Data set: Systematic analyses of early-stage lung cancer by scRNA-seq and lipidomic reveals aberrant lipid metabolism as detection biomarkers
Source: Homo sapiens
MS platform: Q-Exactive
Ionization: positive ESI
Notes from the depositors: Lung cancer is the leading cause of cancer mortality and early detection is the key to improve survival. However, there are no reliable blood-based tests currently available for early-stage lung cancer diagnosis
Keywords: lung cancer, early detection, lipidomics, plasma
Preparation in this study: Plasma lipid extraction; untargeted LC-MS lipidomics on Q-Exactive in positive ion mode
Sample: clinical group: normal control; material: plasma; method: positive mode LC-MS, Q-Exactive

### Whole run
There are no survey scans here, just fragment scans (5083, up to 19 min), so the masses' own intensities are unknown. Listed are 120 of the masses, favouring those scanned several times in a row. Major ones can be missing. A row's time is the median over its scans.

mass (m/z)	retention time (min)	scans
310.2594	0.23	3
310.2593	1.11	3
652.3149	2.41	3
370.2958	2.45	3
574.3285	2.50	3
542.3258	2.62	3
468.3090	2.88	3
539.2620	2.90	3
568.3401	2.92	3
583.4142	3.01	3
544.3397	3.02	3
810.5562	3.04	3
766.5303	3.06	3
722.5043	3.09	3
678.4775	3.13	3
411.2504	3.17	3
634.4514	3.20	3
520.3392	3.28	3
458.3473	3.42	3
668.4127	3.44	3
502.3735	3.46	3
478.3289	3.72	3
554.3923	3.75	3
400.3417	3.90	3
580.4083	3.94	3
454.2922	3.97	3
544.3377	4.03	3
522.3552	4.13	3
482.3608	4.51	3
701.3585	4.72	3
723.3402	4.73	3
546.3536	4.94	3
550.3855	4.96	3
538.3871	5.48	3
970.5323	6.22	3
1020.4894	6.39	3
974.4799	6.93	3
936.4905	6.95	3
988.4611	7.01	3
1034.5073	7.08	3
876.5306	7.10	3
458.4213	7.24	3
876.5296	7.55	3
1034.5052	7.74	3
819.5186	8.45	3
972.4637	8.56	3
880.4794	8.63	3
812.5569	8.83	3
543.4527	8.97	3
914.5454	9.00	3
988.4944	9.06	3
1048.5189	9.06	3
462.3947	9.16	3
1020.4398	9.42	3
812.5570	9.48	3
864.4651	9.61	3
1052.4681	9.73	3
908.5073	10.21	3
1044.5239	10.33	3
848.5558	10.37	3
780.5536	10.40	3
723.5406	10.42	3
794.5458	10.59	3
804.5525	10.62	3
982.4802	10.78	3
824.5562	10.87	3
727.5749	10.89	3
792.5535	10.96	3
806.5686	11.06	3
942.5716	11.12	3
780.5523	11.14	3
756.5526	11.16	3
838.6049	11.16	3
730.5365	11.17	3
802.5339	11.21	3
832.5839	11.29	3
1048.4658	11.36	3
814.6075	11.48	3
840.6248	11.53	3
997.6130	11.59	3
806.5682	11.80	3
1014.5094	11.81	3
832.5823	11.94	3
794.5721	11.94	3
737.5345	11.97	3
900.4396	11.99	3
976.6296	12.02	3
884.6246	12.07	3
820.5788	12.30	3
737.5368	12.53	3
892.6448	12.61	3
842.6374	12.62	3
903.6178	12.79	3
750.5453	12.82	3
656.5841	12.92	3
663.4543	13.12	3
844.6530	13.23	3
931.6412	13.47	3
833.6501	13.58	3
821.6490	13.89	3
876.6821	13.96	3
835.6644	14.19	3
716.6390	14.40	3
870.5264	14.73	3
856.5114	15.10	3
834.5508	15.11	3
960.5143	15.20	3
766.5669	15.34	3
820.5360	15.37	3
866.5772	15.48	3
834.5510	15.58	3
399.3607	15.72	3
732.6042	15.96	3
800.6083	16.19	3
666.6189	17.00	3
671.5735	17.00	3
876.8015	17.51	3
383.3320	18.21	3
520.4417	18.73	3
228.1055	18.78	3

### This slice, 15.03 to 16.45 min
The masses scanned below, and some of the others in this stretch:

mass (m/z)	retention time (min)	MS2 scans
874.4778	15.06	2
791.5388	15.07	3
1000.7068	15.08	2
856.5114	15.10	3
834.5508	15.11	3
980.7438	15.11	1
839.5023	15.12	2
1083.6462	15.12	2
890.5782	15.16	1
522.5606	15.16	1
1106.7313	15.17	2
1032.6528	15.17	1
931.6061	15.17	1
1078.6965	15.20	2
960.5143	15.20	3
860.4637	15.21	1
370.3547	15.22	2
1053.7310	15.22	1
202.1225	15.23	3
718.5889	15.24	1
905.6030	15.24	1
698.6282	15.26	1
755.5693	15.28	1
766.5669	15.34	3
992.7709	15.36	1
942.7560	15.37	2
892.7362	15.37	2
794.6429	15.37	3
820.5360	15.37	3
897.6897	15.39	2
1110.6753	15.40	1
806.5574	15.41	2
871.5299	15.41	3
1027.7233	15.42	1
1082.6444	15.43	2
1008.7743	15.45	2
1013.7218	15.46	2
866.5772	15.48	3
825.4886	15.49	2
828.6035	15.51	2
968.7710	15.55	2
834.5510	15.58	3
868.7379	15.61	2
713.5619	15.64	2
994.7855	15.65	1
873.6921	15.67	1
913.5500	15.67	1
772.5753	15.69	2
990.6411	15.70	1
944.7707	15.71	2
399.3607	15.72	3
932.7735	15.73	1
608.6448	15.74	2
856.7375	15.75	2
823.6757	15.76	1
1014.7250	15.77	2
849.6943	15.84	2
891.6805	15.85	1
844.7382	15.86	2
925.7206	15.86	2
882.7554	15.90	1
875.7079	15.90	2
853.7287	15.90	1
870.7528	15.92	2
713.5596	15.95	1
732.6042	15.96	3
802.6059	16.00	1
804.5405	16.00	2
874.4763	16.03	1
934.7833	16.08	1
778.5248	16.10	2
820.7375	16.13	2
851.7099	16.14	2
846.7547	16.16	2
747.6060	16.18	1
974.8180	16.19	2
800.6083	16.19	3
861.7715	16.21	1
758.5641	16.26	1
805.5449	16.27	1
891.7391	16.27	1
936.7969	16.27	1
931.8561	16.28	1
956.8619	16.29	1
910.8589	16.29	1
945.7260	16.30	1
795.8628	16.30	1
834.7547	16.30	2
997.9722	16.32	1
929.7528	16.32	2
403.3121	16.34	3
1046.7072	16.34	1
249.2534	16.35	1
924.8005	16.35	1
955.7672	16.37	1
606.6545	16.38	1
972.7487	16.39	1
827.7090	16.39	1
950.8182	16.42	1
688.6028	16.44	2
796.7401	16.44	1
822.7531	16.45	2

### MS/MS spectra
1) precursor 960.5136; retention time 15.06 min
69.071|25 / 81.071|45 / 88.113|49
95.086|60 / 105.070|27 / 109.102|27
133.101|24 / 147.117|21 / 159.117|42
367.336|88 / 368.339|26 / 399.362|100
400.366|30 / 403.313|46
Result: Fragments with one fitting formula: 109.102 C8H13+, 105.070 C8H9+, 95.086 C7H11+, 88.113 C5H14N+, 81.071 C6H9+, 69.071 C5H9+.

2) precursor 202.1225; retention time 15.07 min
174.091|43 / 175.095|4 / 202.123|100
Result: Tentatively 6-ethoxy-2,4-dimethylquinoline, CCOc1ccc2nc(C)cc(C)c2c1 (C13H15NO, [M+H]+).
Candidates for C13H15NO [M+H]+, with the chance of each: 6-ethoxy-2,4-dimethylquinoline, CCOc1ccc2nc(C)cc(C)c2c1 (0.67) | something else (0.33)
Peak assignments: 174.091: C11H12NO+ (loss of C2H4) | 202.123: C13H16NO+ precursor

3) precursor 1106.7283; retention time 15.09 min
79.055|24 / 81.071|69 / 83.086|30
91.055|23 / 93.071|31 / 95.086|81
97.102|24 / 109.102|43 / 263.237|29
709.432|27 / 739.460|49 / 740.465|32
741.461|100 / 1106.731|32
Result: Fragments with one fitting formula: 109.102 C8H13+, 97.102 C7H13+, 95.086 C7H11+, 93.071 C7H9+, 91.055 C7H7+, 83.086 C6H11+, 81.071 C6H9+, 79.055 C6H7+.

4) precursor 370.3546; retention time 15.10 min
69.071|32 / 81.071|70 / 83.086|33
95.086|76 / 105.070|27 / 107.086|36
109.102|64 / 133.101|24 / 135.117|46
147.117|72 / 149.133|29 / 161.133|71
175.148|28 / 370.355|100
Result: The ion is C27H45+. The selected precursor is its M+1 isotope peak.

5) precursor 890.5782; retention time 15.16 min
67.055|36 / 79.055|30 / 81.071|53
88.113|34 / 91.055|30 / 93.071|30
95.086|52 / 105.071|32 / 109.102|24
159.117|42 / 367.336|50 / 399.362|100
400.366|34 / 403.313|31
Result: Fragments with one fitting formula: 159.117 C12H15+, 109.102 C8H13+, 105.071 C8H9+, 95.086 C7H11+, 93.071 C7H9+, 91.055 C7H7+, 88.113 C5H14N+, 81.071 C6H9+, 79.055 C6H7+, 67.055 C5H7+.

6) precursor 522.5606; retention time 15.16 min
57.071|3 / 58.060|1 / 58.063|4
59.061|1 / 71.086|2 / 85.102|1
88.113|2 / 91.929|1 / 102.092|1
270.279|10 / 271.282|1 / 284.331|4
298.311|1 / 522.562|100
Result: Likely formula C35H71NO ([M+H]+, ion C35H72NO+).
Candidates for C35H71NO [M+H]+, with the chance of each: CCCCCCCCCCCCCCCCCCN(C)C(=O)CCCCCCCCCCCCCCC (in silico) (0.18) | N-octadecylheptadecanamide, CCCCCCCCCCCCCCCCCCNC(=O)CCCCCCCCCCCCCCCC (0.03) | something else (0.79)
Peak assignments: 57.071: C4H9+ | 71.086: C5H11+ | 85.102: C6H13+ | 88.113: C5H14N+ | 102.092: C5H12NO+ | 270.279: C17H36NO+ | 284.331: C19H42N+ | 298.311: C19H40NO+ | 522.562: C35H72NO+ precursor

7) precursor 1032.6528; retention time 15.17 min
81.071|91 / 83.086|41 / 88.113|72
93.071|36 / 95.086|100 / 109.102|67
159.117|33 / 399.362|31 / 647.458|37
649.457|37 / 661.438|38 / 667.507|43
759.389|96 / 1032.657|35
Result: Fragments with one fitting formula: 109.102 C8H13+, 95.086 C7H11+, 93.071 C7H9+, 88.113 C5H14N+, 83.086 C6H11+, 81.071 C6H9+.

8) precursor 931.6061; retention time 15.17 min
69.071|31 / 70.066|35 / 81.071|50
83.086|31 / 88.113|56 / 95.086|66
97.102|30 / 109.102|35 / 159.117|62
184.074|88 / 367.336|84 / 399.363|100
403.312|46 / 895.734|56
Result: Fragments with one fitting formula: 109.102 C8H13+, 97.102 C7H13+, 95.086 C7H11+, 88.113 C5H14N+, 83.086 C6H11+, 81.071 C6H9+, 70.066 C4H8N+, 69.071 C5H9+.

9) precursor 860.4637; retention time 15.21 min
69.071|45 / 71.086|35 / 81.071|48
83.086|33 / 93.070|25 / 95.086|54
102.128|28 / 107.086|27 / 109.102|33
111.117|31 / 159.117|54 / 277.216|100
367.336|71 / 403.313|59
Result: Fragments with one fitting formula: 111.117 C8H15+, 109.102 C8H13+, 107.086 C8H11+, 102.128 C6H16N+, 95.086 C7H11+, 93.070 C7H9+, 83.086 C6H11+, 81.071 C6H9+, 71.086 C5H11+, 69.071 C5H9+.

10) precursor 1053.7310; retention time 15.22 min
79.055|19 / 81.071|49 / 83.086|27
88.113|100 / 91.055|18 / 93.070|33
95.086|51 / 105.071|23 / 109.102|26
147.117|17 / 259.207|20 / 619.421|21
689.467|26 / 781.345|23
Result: Fragments with one fitting formula: 147.117 C11H15+, 109.102 C8H13+, 105.071 C8H9+, 95.086 C7H11+, 93.070 C7H9+, 91.055 C7H7+, 88.113 C5H14N+, 83.086 C6H11+, 81.071 C6H9+, 79.055 C6H7+.

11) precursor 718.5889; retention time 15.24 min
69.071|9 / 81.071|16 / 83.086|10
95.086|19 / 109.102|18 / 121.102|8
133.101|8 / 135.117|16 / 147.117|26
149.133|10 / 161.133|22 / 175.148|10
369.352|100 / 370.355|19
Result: Fragments with one fitting formula: 121.102 C9H13+, 109.102 C8H13+, 95.086 C7H11+, 83.086 C6H11+, 81.071 C6H9+, 69.071 C5H9+.

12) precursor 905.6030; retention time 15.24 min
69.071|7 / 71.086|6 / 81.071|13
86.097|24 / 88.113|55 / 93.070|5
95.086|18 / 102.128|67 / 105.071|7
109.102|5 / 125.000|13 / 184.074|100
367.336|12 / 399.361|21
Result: Fragments with one fitting formula: 109.102 C8H13+, 105.071 C8H9+, 102.128 C6H16N+, 95.086 C7H11+, 93.070 C7H9+, 88.113 C5H14N+, 86.097 C5H12N+, 81.071 C6H9+, 71.086 C5H11+, 69.071 C5H9+.

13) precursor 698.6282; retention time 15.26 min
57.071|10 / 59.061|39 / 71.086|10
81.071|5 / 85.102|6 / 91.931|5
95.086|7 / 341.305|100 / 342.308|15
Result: Ion formula probably C42H84NO6+.
Peak assignments: 57.071: C4H9+ | 71.086: C5H11+ | 81.071: C6H9+ | 85.102: C6H13+ | 95.086: C7H11+ | 341.305: C21H41O3+

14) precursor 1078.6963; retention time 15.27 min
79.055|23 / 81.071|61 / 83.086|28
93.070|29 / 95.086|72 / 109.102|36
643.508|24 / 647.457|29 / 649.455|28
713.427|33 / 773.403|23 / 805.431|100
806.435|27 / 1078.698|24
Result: Fragments with one fitting formula: 109.102 C8H13+, 95.086 C7H11+, 93.070 C7H9+, 83.086 C6H11+, 81.071 C6H9+, 79.055 C6H7+.

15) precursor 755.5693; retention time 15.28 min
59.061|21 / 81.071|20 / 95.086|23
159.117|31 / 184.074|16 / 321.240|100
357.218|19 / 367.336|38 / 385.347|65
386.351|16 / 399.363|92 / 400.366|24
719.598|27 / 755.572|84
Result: Mass differences fit HCl to 719.598. Fragments with one fitting formula: 95.086 C7H11+, 81.071 C6H9+, 59.061 C2H7N2+. Candidate ion formulas, none certain: C42H80N2O7P+ 0.12.

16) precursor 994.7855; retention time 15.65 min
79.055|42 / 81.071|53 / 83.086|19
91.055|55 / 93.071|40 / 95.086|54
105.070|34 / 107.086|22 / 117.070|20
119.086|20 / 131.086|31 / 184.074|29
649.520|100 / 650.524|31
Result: Level 3: TG 62:13 | C65H100O6 | [M+NH4]+. Sum composition; the individual chains are not resolved.
Peak assignments: 79.055: C6H7+ | 81.071: C6H9+ | 83.086: C6H11+ | 91.055: C7H7+ | 93.071: C7H9+ | 95.086: C7H11+ | 105.070: C8H9+ | 107.086: C8H11+ | 117.070: C9H9+ | 119.086: C9H11+ | 131.086: C10H11+ | 649.520: C43H69O4+

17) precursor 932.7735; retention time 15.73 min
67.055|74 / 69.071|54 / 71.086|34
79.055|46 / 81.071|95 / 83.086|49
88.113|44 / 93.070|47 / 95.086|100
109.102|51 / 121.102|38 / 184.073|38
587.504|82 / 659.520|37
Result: Precursor ion composition C60H102NO6+; no structure assigned.
Peak assignments: 67.055: C5H7+ | 69.071: C5H9+ | 71.086: C5H11+ | 79.055: C6H7+ | 81.071: C6H9+ | 83.086: C6H11+ | 88.113: C5H14N+ | 93.070: C7H9+ | 95.086: C7H11+ | 109.102: C8H13+ | 121.102: C9H13+ | 587.504: C38H67O4+

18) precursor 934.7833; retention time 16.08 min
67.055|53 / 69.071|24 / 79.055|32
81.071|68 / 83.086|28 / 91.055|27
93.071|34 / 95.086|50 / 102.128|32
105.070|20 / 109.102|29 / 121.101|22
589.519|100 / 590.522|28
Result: The ion is C60H104NO6+. Likely class: Glycerolipids.
Peak assignments: 67.055: C5H7+ | 69.071: C5H9+ | 79.055: C6H7+ | 81.071: C6H9+ | 83.086: C6H11+ | 91.055: C7H7+ | 93.071: C7H9+ | 95.086: C7H11+ | 105.070: C8H9+ | 109.102: C8H13+ | 121.101: C9H13+ | 589.519: C38H69O4+

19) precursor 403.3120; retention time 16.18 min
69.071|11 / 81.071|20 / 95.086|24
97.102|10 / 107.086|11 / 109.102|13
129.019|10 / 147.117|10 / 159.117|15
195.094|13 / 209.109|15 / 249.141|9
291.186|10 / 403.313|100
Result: Fragments with one fitting formula: 109.102 C8H13+, 107.086 C8H11+, 97.102 C7H13+, 95.086 C7H11+, 81.071 C6H9+, 69.071 C5H9+. Candidate ion formulas, none certain: C28H39N2+ 0.11.

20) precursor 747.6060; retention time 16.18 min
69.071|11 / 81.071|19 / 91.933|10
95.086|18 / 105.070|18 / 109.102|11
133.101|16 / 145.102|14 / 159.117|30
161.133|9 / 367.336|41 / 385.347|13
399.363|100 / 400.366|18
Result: Fragments with one fitting formula: 145.102 C11H13+, 109.102 C8H13+, 105.070 C8H9+, 95.086 C7H11+, 81.071 C6H9+, 69.071 C5H9+.

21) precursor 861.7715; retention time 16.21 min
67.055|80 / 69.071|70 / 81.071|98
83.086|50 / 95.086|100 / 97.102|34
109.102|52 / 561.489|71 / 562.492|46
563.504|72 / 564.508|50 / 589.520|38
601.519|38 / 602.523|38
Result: Ion formula probably C53H101N2O6+. This ion alone may not settle the call.
Peak assignments: 67.055: C5H7+ | 69.071: C5H9+ | 81.071: C6H9+ | 83.086: C6H11+ | 95.086: C7H11+ | 97.102: C7H13+ | 109.102: C8H13+

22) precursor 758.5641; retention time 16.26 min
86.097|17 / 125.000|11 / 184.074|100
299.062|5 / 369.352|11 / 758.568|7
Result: Probably PC 34:2, C42H80NO8P, as [M+H]+. A better scan would help confirm this.
Peak assignments: 86.097: C5H12N+ | 125.000: C2H6O4P+ | 369.352: C27H45+ | 758.568: C42H81NO8P+ precursor

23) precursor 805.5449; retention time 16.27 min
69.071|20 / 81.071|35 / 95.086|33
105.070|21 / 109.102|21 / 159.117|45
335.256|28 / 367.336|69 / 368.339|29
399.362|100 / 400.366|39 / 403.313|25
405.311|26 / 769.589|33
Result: Fragments with one fitting formula: 109.102 C8H13+, 105.070 C8H9+, 95.086 C7H11+, 81.071 C6H9+, 69.071 C5H9+.

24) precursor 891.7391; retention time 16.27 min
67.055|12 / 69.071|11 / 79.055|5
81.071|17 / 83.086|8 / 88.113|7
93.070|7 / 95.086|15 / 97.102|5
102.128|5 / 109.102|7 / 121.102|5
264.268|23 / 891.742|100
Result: Ion formula probably C56H100NaO6+.
Peak assignments: 67.055: C5H7+ | 69.071: C5H9+ | 79.055: C6H7+ | 81.071: C6H9+ | 83.086: C6H11+ | 93.070: C7H9+ | 95.086: C7H11+ | 97.102: C7H13+ | 109.102: C8H13+ | 121.102: C9H13+ | 891.742: C56H100NaO6+ precursor

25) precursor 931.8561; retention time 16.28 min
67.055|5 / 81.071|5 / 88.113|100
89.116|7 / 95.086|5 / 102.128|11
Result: Ion formula probably C59H112NO6+. The selected precursor is its M+1 isotope peak.

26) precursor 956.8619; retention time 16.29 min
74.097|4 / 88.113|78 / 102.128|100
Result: Ion formula probably C61H114NO6+. A better scan would help confirm this.

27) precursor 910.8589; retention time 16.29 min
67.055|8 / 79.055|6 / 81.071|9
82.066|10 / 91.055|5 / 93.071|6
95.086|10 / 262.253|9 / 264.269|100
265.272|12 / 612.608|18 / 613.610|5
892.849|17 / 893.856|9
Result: Ion formula probably C60H112NO4+.
Peak assignments: 67.055: C5H7+ | 79.055: C6H7+ | 81.071: C6H9+ | 82.066: C5H8N+ | 91.055: C7H7+ | 93.071: C7H9+ | 95.086: C7H11+ | 262.253: C18H32N+ | 264.269: C18H34N+ | 612.608: C42H78NO+ | 892.849: C60H110NO3+ (loss of H2O)

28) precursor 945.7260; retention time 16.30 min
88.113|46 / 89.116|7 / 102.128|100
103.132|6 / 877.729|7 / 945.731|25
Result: Ion formula probably C59H102KO6+. This ion alone may not settle the call. Some main peaks are unassigned, so the spectrum may be mixed.

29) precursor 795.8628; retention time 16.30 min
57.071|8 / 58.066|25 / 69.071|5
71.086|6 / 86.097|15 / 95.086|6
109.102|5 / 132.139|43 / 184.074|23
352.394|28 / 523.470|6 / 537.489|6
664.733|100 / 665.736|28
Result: Fragments with one fitting formula: 132.139 C7H18NO+, 109.102 C8H13+, 95.086 C7H11+, 86.097 C5H12N+, 71.086 C5H11+, 58.066 C3H8N+, 57.071 C4H9+.

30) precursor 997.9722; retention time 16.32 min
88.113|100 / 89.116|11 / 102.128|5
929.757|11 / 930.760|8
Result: Fragments with one fitting formula: 102.128 C6H16N+, 88.113 C5H14N+.

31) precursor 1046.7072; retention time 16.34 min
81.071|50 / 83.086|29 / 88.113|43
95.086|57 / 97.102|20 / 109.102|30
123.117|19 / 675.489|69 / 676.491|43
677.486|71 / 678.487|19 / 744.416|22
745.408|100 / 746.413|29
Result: Fragments with one fitting formula: 123.117 C9H15+, 109.102 C8H13+, 97.102 C7H13+, 95.086 C7H11+, 88.113 C5H14N+, 83.086 C6H11+, 81.071 C6H9+.

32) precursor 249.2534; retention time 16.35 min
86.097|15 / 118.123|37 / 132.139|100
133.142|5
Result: Fragments with one fitting formula: 132.139 C7H18NO+, 118.123 C6H16NO+.

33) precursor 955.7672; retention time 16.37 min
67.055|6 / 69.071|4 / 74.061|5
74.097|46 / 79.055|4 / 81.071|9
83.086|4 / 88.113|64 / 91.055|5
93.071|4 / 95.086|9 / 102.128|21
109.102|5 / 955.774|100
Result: Ion formula probably C61H104NaO6+. Some main peaks are unassigned, so the spectrum may be mixed.

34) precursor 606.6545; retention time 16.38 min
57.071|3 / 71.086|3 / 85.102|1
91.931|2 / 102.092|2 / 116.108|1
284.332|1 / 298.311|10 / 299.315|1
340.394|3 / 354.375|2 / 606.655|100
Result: Likely formula C41H83NO ([M+H]+, ion C41H84NO+).
Candidates for C41H83NO [M+H]+, with the chance of each: CCCCCCCCCCCCCCCCCCCCCCN(C)C(=O)CCCCCCCCCCCCCCCCC (in silico) (0.19) | something else (0.81)
Peak assignments: 57.071: C4H9+ | 71.086: C5H11+ | 85.102: C6H13+ | 102.092: C5H12NO+ | 116.108: C6H14NO+ | 284.332: C19H42N+ | 298.311: C19H40NO+ | 340.394: C23H50N+ | 354.375: C23H48NO+ | 606.655: C41H84NO+ precursor

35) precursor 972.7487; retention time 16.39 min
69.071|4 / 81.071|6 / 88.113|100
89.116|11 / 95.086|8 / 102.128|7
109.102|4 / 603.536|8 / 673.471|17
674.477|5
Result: Fragments with one fitting formula: 102.128 C6H16N+, 95.086 C7H11+, 88.113 C5H14N+, 81.071 C6H9+.

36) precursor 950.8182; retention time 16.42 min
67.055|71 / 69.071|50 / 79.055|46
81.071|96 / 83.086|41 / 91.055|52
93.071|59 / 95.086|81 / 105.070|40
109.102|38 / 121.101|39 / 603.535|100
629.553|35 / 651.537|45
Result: triacylglycerol; TG 58:7; C61H104O6; [M+NH4]+.
Peak assignments: 67.055: C5H7+ | 69.071: C5H9+ | 79.055: C6H7+ | 81.071: C6H9+ | 83.086: C6H11+ | 91.055: C7H7+ | 93.071: C7H9+ | 95.086: C7H11+ | 105.070: C8H9+ | 109.102: C8H13+ | 121.101: C9H13+ | 603.535: C39H71O4+ | 629.553: C41H73O4+ | 651.537: C43H71O4+

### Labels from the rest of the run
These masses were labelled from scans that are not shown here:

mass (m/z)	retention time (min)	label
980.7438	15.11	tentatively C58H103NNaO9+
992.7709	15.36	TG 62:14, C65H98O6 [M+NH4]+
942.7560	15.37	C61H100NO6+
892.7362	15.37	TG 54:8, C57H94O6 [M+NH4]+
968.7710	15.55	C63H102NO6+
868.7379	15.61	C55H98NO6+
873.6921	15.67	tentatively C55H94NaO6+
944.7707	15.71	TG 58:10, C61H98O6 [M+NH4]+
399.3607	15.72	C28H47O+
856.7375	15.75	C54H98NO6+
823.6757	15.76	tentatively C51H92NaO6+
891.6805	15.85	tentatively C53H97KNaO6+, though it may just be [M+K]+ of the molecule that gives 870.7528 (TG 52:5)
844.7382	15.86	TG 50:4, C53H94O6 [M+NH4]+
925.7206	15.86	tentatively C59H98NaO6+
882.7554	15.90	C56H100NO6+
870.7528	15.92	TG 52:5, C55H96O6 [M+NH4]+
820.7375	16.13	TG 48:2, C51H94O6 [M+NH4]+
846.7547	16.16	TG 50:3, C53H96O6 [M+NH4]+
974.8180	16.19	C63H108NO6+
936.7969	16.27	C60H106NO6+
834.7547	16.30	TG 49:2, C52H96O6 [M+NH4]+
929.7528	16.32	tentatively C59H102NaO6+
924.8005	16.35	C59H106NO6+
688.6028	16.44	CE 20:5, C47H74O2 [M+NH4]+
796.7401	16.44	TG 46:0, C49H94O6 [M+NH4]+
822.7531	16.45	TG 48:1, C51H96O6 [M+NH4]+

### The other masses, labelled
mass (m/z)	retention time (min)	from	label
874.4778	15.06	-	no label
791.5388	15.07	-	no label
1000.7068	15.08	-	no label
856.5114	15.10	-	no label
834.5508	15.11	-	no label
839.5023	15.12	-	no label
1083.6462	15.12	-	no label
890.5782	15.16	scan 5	no label
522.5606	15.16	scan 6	probably C35H71NO [M+H]+
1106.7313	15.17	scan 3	no label
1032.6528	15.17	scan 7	no label
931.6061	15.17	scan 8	no label
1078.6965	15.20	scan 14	no label
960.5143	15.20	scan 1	no label
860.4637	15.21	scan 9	no label
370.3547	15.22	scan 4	perhaps an isotope peak of C27H45+
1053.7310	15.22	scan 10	no label
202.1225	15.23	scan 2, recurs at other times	tentatively 6-ethoxy-2,4-dimethylquinoline, C13H15NO [M+H]+ (perhaps background, or a peak's tail)
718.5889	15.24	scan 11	no label
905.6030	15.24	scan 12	no label
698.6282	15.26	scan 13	tentatively C42H84NO6+
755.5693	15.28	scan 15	no label
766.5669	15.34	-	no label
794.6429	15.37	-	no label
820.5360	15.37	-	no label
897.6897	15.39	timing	probably [M+Na]+ of the molecule that gives 892.7362 (TG 54:8)
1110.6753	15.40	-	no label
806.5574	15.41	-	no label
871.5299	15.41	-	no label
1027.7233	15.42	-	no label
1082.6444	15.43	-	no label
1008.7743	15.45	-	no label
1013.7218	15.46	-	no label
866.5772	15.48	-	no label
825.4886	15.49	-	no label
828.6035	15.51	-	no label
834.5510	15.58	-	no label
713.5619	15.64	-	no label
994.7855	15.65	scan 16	TG 62:13, C65H100O6 [M+NH4]+
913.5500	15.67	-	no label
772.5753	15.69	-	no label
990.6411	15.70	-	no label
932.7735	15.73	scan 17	C60H102NO6+
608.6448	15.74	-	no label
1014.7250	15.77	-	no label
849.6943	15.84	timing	probably [M+Na]+ of the molecule that gives 844.7382 (TG 50:4)
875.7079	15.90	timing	probably [M+Na]+ of the molecule that gives 870.7528 (TG 52:5)
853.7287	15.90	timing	probably [M+H]+ of the molecule that gives 870.7528 (TG 52:5)
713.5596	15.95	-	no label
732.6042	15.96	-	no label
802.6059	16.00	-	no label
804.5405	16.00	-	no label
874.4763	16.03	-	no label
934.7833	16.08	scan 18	C60H104NO6+
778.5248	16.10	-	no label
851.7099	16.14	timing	probably [M+Na]+ of the molecule that gives 846.7547 (TG 50:3)
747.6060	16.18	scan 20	no label
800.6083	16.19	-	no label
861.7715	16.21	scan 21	tentatively C53H101N2O6+
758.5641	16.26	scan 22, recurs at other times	likely PC 34:2, C42H80NO8P [M+H]+ (perhaps background, or a peak's tail)
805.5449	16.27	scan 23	no label
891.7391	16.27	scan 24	tentatively C56H100NaO6+
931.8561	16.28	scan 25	perhaps an isotope peak of C59H112NO6+
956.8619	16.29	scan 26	tentatively C61H114NO6+
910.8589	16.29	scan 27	tentatively C60H112NO4+
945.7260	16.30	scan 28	tentatively C59H102KO6+ (the spectrum may be mixed)
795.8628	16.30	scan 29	no label
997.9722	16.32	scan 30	no label
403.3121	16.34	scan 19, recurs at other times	no label (perhaps background, or a peak's tail)
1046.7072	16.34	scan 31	no label
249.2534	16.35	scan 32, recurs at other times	no label (perhaps background, or a peak's tail)
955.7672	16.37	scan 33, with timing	probably [M+Na]+ of the molecule that gives 950.8182 (TG 58:7)
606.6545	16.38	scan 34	probably C41H83NO [M+H]+
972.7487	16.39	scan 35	no label
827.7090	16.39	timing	probably [M+Na]+ of the molecule that gives 822.7531 (TG 48:1)
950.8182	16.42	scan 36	TG 58:7, C61H104O6 [M+NH4]+

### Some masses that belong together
- At 15.37 min, 2 masses probably come from one molecule, TG 54:8 (C57H94O6): 892.7362 [M+NH4]+ and 897.6897 [M+Na]+.
- At 15.86 min, 2 masses probably come from one molecule, TG 50:4 (C53H94O6): 844.7382 [M+NH4]+ and 849.6943 [M+Na]+.
- At 15.92 min, 3 masses probably come from one molecule, TG 52:5 (C55H96O6): 870.7528 [M+NH4]+, 853.7287 [M+H]+ and 875.7079 [M+Na]+.
- At 16.16 min, 2 masses probably come from one molecule, TG 50:3 (C53H96O6): 846.7547 [M+NH4]+ and 851.7099 [M+Na]+.
- At 16.42 min, 2 masses probably come from one molecule, TG 58:7 (C61H104O6): 950.8182 [M+NH4]+ and 955.7672 [M+Na]+.
- At 16.45 min, 2 masses probably come from one molecule, TG 48:1 (C51H96O6): 822.7531 [M+NH4]+ and 827.7090 [M+Na]+.